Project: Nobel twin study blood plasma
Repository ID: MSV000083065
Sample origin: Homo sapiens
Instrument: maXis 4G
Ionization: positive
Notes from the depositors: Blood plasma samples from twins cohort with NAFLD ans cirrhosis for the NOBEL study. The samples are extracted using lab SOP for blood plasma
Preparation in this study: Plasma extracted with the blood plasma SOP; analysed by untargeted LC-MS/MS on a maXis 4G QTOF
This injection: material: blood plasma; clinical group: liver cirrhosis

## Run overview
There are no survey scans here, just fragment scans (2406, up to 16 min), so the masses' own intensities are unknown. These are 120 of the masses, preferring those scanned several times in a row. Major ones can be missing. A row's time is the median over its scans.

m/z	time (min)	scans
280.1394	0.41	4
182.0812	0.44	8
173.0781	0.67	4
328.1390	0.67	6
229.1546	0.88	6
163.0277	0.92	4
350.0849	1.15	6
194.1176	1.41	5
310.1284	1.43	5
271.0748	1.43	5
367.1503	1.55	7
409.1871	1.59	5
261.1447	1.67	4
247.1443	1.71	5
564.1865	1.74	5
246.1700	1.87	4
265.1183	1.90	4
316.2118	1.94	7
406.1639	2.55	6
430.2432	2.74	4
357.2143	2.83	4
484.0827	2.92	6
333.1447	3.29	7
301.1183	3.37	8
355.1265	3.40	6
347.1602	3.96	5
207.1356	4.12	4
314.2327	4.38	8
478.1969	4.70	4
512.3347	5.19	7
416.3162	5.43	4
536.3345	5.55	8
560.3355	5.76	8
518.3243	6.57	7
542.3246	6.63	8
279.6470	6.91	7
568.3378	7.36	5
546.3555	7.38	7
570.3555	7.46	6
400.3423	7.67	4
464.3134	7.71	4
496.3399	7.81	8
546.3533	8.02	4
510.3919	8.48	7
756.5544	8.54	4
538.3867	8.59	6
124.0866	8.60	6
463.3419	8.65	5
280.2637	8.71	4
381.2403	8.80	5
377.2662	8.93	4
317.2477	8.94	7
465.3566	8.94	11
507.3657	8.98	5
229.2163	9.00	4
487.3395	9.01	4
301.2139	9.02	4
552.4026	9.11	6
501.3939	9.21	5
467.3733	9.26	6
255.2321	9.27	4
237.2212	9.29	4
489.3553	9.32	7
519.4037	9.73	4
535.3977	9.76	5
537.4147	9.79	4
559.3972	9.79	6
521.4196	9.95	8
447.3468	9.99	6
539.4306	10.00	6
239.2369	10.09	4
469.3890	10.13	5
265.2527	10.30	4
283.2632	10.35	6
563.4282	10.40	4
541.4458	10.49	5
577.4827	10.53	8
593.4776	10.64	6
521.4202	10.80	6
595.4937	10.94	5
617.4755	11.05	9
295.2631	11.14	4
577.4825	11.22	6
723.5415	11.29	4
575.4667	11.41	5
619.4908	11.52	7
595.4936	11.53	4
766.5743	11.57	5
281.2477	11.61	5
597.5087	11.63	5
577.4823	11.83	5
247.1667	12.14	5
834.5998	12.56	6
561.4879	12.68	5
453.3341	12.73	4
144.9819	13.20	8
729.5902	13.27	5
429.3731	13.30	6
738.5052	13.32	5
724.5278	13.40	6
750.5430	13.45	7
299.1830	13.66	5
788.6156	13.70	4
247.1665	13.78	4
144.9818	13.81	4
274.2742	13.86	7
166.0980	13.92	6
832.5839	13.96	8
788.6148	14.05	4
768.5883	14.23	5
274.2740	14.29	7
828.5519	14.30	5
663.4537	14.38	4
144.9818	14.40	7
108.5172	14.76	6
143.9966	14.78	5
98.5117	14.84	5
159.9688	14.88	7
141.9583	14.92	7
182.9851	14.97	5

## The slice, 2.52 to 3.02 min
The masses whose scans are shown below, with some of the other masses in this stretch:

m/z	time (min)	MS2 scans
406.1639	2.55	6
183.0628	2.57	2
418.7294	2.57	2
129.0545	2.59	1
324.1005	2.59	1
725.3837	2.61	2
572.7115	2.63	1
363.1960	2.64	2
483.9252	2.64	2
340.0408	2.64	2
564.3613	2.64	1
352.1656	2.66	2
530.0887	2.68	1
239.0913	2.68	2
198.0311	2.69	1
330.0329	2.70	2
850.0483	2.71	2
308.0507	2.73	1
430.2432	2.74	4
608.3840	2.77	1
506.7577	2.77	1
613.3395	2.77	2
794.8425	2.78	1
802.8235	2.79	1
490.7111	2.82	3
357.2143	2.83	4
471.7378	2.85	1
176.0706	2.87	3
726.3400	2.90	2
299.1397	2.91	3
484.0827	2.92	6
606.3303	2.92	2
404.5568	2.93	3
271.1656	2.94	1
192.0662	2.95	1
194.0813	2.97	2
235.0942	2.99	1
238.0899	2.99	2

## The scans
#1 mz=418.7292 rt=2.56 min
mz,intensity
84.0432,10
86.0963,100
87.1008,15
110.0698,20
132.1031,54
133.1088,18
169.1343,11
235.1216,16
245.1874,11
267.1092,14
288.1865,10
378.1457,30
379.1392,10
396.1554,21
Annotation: Fragments with one fitting formula: 86.0963 C5H12N+. Commonly read as 86.0963 (leucine or isoleucine immonium), though other structures fit.

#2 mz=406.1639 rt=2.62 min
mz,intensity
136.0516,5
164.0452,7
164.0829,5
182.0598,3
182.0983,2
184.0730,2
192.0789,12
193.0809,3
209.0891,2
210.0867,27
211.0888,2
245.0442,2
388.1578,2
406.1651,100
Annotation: Likely formula C19H24ClN5O3 ([M+H]+, ion C19H25ClN5O3+). Confidence 0.91. Likely class: Diazinanes.
Peak assignments:
- 136.0516: C5H11ClNO+
- 164.0452: C7H6N3O2+
- 164.0829: C7H15ClNO+
- 182.0598: C12H8NO+
- 192.0789: C8H15ClNO2+
- 210.0867: C9H12N3O3+
- 406.1651: C19H25ClN5O3+ (precursor)
Possible structures for C19H24ClN5O3 [M+H]+ (probability):
- O=c1n(CCCN2CCN(c3cccc(Cl)c3)CC2)nc2n1C=CC(O)C2O 12%
- not listed 88%

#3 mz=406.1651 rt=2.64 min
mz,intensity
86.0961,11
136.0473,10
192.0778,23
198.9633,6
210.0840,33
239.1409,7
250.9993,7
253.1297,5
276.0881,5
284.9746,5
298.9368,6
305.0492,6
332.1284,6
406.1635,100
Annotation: The ion is C19H25ClN5O3+. A better scan would help confirm this.

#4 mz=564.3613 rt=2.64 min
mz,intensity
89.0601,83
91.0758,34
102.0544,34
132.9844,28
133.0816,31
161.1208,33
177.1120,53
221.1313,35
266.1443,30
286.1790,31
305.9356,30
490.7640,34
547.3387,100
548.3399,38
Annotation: The ion is C24H54NO13+. A better scan would help confirm this.

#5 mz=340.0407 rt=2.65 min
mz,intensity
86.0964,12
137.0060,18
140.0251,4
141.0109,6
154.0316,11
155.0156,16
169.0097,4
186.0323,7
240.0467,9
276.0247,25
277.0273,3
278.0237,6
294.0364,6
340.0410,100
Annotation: Best ion formula, uncertain: C15H15ClNO4S+. Confidence 0.65.
Peak assignments:
- 137.0060: C7H5OS+
- 140.0251: C7H7ClN+
- 154.0316: C7H8NOS+
- 155.0156: C7H7O2S+
- 240.0467: C14H10NOS+
- 276.0247: C14H11ClNOS+ (loss of CH2O2 + H2O)
- 340.0410: C15H15ClNO4S+ (precursor)

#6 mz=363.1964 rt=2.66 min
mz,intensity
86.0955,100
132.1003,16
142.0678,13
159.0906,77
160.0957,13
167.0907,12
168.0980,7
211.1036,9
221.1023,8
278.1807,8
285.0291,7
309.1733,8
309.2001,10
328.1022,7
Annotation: Fragments with one fitting formula: 159.0906 C10H11N2+, 86.0955 C5H12N+. Commonly read as 159.0906 (tryptophan immonium), 86.0955 (leucine or isoleucine immonium), though other structures fit.

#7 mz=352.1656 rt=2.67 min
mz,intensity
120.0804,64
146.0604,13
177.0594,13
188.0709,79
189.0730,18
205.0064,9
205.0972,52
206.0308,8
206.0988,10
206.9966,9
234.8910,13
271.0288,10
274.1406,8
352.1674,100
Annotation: Fragments with one fitting formula: 120.0804 C8H10N+. Commonly read as 120.0804 (phenylalanine immonium), though other structures fit. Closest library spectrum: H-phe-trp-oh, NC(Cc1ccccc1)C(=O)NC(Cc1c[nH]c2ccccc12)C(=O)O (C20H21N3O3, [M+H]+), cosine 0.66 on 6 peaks; too weak to name it.

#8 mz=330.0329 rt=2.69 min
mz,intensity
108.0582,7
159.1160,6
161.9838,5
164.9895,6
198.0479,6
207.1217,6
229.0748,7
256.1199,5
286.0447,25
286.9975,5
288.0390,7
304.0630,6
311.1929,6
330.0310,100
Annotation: The ion is C15H14ClNNaO2S+. This ion alone may not settle the call.

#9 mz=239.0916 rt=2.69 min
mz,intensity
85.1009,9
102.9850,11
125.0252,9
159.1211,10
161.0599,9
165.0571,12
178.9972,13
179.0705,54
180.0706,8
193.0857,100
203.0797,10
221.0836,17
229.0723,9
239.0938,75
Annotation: Neutral losses: CH2O2 to 193.0857, C2H4O2 to 179.0705. Ranked ion formulas (unconfirmed): C12H15O5+ 0.95. Top candidate: [M+H]+ of C12H14O5. Assuming C12H15O5+: fragment formulas: 193.0857 C11H13O3+, 179.0705 C10H11O3+, 161.0599 C10H9O2+.

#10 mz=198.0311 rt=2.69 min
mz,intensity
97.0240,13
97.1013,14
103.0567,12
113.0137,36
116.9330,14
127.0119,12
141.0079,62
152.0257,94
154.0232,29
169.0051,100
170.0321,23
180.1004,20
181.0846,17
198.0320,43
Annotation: The ion is C9H9ClNO2+. Some main peaks are unassigned, so the spectrum may be mixed.

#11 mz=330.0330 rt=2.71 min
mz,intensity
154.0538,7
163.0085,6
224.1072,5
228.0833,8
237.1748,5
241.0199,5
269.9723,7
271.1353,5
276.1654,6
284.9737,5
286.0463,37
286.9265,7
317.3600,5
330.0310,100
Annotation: The ion is C15H14ClNNaO2S+. This ion alone may not settle the call.

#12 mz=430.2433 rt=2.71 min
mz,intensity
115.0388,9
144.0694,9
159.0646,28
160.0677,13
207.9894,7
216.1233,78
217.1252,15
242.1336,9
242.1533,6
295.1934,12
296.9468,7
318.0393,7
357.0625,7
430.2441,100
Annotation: Best ion formula, uncertain: C21H36NO8+. Confidence 0.83.
Peak assignments:
- 115.0388: C5H7O3+
- 159.0646: C7H11O4+
- 216.1233: C10H18NO4+
- 295.1934: C20H25NO+•
- 430.2441: C21H36NO8+ (precursor)

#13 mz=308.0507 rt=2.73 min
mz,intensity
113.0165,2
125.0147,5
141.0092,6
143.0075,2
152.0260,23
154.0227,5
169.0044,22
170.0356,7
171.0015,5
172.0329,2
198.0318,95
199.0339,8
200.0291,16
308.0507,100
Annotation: Putatively Clopidogrel carboxylic acid (C15H14ClNO2S, [M+H]+): C1Cc2sccc2CN1C(C(=O)O)c1ccccc1Cl. (Organic acids and derivatives > Carboxylic acids and derivatives).
Peak assignments:
- 125.0147: C7H6Cl+ chlorobenzyl
- 141.0092: C7H6ClO+
- 152.0260: C8H7ClN+
- 169.0044: C8H6ClO2+
- 170.0356: C8H9ClNO+
- 198.0318: C9H9ClNO2+
- 308.0507: C15H15ClNO2S+ (precursor)

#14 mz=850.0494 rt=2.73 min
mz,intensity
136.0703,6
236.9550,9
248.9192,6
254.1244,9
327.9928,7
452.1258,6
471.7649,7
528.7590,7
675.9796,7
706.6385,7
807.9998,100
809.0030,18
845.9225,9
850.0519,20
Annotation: Neutral losses: C3H6 to 807.9998.

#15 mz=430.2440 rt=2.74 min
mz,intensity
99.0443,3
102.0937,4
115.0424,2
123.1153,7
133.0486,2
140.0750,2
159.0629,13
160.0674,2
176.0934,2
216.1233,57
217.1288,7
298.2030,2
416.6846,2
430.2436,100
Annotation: Tentatively COC(=O)CCC(=O)OCCN1C(C)(C)CC(OC(=O)CCC(=O)OC)CC1(C)C (C21H35NO8, [M+H]+). Confidence 0.63. Likely class: Carboxylic acids and derivatives. A better scan would help confirm this.
Peak assignments:
- 99.0443: C5H7O2+
- 216.1233: C10H18NO4+
- 430.2436: C21H36NO8+ (precursor)
Possible structures for C21H35NO8 [M+H]+ (probability):
- COC(=O)CCC(=O)OCCN1C(C)(C)CC(OC(=O)CCC(=O)OC)CC1(C)C 63%
- not listed 37%

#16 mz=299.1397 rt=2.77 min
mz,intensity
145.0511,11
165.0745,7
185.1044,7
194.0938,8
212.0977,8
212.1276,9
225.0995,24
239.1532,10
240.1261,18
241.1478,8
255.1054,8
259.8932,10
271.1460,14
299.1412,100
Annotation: No annotation.

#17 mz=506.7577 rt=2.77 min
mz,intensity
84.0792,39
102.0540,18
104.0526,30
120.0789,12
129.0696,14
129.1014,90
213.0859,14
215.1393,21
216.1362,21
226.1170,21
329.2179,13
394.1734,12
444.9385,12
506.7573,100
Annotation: Fragments with one fitting formula: 129.0696 C10H9+, 102.0540 C4H8NO2+.

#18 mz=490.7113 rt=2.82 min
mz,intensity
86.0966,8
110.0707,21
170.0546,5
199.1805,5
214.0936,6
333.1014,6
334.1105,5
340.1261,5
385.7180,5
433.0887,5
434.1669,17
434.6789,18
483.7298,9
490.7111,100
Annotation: Fragments with one fitting formula: 110.0707 C5H8N3+, 86.0966 C5H12N+. Commonly read as 110.0707 (histidine immonium), 86.0966 (leucine or isoleucine immonium), though other structures fit.

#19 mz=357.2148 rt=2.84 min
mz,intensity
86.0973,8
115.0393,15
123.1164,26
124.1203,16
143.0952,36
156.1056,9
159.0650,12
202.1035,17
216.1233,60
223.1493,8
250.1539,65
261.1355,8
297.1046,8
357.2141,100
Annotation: Fragments with one fitting formula: 123.1164 C9H15+, 115.0393 C5H7O3+.

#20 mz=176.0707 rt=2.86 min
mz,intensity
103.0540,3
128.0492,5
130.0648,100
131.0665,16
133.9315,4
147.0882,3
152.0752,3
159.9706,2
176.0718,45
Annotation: Likely formula C10H9NO2 ([M+H]+, ion C10H10NO2+). A better scan would help confirm this. Confidence 0.92.
Peak assignments:
- 128.0492: C9H6N+ (loss of CH4O2)
- 130.0648: C9H8N+ (loss of CH2O2)
- 176.0718: C10H10NO2+ (precursor)
Possible structures for C10H9NO2 [M+H]+ (probability):
- Indole-3-acetic acid, O=C(O)Cc1c[nH]c2ccccc12 25%
- 3,4-dihydroisoquinoline-3-carboxylic acid, O=C(O)C1Cc2ccccc2C=N1 4%
- not listed 71%

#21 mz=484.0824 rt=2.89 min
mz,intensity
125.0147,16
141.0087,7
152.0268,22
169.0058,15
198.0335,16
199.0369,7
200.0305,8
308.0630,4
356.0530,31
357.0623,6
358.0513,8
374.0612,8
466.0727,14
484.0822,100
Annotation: The ion is C21H23ClNO8S+. Confidence 0.92. Likely class: Organooxygen compounds.
Peak assignments:
- 125.0147: C7H6Cl+
- 200.0305: C5H11ClNO5+
- 308.0630: C16H17ClO2S+•
- 356.0530: C15H15ClNO7+
- 357.0623: C15H17O8S+
- 358.0513: C15H17ClNO5S+
- 466.0727: C21H21ClNO7S+ (loss of H2O)
- 484.0822: C21H23ClNO8S+ (precursor)

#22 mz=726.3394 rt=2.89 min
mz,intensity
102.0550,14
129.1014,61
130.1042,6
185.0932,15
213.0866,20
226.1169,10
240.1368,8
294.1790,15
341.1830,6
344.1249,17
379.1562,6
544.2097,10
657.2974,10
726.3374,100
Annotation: Fragments with one fitting formula: 102.0550 C4H8NO2+.

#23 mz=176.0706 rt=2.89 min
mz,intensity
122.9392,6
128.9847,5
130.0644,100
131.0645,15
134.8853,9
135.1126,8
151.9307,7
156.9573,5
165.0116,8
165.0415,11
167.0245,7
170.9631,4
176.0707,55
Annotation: Likely formula C10H9NO2 ([M+H]+, ion C10H10NO2+). Confidence 0.94.
Peak assignments:
- 130.0644: C9H8N+ (loss of CH2O2)
- 176.0707: C10H10NO2+ (precursor)
Possible structures for C10H9NO2 [M+H]+ (probability):
- Indole-3-acetic acid, O=C(O)Cc1c[nH]c2ccccc12 19%
- not listed 81%

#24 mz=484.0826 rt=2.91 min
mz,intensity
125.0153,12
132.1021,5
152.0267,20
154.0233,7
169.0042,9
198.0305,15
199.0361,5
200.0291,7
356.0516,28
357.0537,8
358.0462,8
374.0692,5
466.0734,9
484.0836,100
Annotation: [M+H]+ of C21H22ClNO8S; a weak lead is O=C(O)C1OC(OC(=O)C(c2ccccc2Cl)N2CCc3sccc3C2)C(O)C(O)C1O or something close to it. Confidence 0.52. Likely class: Organooxygen compounds.
Peak assignments:
- 125.0153: C7H6Cl+
- 132.1021: C6H14NO2+
- 169.0042: C8H6ClO2+
- 198.0305: C9H9ClNO2+
- 200.0291: C9H11ClNS+
- 356.0516: C15H15ClNO7+
- 358.0462: C18H13ClNO5+
- 374.0692: C18H16NO6S+
- 484.0836: C21H23ClNO8S+ (precursor)
Possible structures for C21H22ClNO8S [M+H]+ (probability):
- O=C(O)C1OC(OC(=O)C(c2ccccc2Cl)N2CCc3sccc3C2)C(O)C(O)C1O 44%
- not listed 56%

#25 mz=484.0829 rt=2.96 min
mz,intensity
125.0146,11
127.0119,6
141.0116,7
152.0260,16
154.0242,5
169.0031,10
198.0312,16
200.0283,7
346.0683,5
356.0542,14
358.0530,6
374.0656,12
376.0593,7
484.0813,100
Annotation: [M+H]+ of C21H22ClNO8S; a weak lead is O=C(O)C1OC(OC(=O)C(c2ccccc2Cl)N2CCc3sccc3C2)C(O)C(O)C1O or something close to it. Confidence 0.52. Likely class: Organooxygen compounds.
Peak assignments:
- 125.0146: C7H6Cl+
- 152.0260: C8H7ClN+
- 198.0312: C9H9ClNO2+
- 200.0283: C9H11ClNS+
- 358.0530: C17H12NO8+
- 376.0593: C15H19ClNO6S+
- 484.0813: C21H23ClNO8S+ (precursor)
Possible structures for C21H22ClNO8S [M+H]+ (probability):
- O=C(O)C1OC(OC(=O)C(c2ccccc2Cl)N2CCc3sccc3C2)C(O)C(O)C1O 45%
- not listed 55%

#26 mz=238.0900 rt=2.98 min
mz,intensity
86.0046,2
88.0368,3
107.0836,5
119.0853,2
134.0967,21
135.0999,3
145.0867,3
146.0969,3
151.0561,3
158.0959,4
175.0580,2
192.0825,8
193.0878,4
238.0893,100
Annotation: Best ion formula, uncertain: C12H16NO2S+. A better scan would help confirm this. Confidence 0.81.
Peak assignments:
- 119.0853: C9H11+
- 134.0967: C9H12N+
- 146.0969: C10H12N+ (loss of C2H4O2S)
- 158.0959: C11H12N+ (loss of CH4O2S)
- 175.0580: C11H11S+ (loss of CH5NO2)
- 238.0893: C12H16NO2S+ (precursor)
Possible structures for C12H15NO2S [M+H]+ (probability):
- 2-(4-ethylphenyl)-1,3-thiazolidine-4-carboxylic acid, CCc1ccc(C2NC(C(=O)O)CS2)cc1 18%
- 2-(3,4-dimethylphenyl)-1,3-thiazolidine-4-carboxylic acid, Cc1ccc(C2NC(C(=O)O)CS2)cc1C 3%
- not listed 79%

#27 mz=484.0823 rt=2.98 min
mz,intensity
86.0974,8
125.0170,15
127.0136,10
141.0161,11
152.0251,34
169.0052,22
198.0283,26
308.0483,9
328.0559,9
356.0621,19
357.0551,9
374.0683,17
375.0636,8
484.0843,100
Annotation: Likely O=C(O)C1OC(OC(=O)C(c2ccccc2Cl)N2CCc3sccc3C2)C(O)C(O)C1O or a close isomer (C21H22ClNO8S, [M+H]+). Confidence 0.72.
Peak assignments:
- 152.0251: C8H7ClN+
- 169.0052: C8H6ClO2+
- 308.0483: C15H15ClNO2S+
- 356.0621: C20H17ClO2S+•
- 357.0551: C16H18ClO5S+
- 374.0683: C18H16NO6S+
- 484.0843: C21H23ClNO8S+ (precursor)

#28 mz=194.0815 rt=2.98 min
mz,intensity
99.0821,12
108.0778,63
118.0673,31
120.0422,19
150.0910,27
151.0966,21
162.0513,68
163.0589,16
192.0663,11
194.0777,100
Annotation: Neutral losses: CO2 to 150.0910. Fragments with one fitting formula: 150.0910 C9H12NO+.

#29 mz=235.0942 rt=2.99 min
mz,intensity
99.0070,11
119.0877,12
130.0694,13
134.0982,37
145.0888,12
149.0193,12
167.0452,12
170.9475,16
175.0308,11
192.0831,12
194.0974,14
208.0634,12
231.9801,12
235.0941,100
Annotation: Fragments with one fitting formula: 99.0070 C4H3O3+.

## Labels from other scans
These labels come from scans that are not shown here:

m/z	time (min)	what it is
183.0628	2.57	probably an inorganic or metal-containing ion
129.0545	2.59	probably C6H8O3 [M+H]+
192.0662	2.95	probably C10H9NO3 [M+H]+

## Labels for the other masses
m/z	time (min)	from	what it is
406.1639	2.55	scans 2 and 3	probably C19H24ClN5O3 [M+H]+
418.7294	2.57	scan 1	unlabelled
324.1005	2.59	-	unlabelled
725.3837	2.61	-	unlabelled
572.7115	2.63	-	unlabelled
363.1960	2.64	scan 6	unlabelled
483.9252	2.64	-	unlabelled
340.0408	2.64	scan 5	tentatively C15H15ClNO4S+
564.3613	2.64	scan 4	probably C24H54NO13+
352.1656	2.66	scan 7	unlabelled
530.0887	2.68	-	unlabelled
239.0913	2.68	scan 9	unlabelled
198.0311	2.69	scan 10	probably C9H9ClNO2+ (the spectrum may be mixed)
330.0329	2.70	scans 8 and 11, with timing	probably [M+Na]+ of the molecule that gives 308.0507 (putatively Clopidogrel carboxylic acid)
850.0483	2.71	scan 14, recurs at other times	unlabelled (perhaps background, or a peak's tail)
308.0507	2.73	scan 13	putatively Clopidogrel carboxylic acid, C15H14ClNO2S [M+H]+
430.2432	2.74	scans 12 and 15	tentatively COC(=O)CCC(=O)OCCN1C(C)(C)CC(OC(=O)CCC(=O)OC)CC1(C)C, C21H35NO8 [M+H]+, usually a lab contaminant
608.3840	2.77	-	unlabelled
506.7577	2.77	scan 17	unlabelled
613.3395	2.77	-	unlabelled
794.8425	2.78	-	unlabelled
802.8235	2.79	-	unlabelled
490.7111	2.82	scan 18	unlabelled
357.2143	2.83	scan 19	unlabelled
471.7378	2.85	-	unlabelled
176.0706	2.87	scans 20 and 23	probably C10H9NO2 [M+H]+
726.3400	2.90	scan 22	unlabelled
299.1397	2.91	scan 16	unlabelled
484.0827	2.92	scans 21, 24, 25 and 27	likely O=C(O)C1OC(OC(=O)C(c2ccccc2Cl)N2CCc3sccc3C2)C(O)C(O)C1O or an isomer, C21H22ClNO8S [M+H]+
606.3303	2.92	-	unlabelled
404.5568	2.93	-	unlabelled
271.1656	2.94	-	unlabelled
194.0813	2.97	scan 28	unlabelled
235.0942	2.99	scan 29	unlabelled
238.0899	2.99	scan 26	tentatively C12H16NO2S+

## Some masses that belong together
- At 2.73 min, 2 masses probably come from one molecule, putatively Clopidogrel carboxylic acid (C15H14ClNO2S): 308.0507 [M+H]+ and 330.0329 [M+Na]+.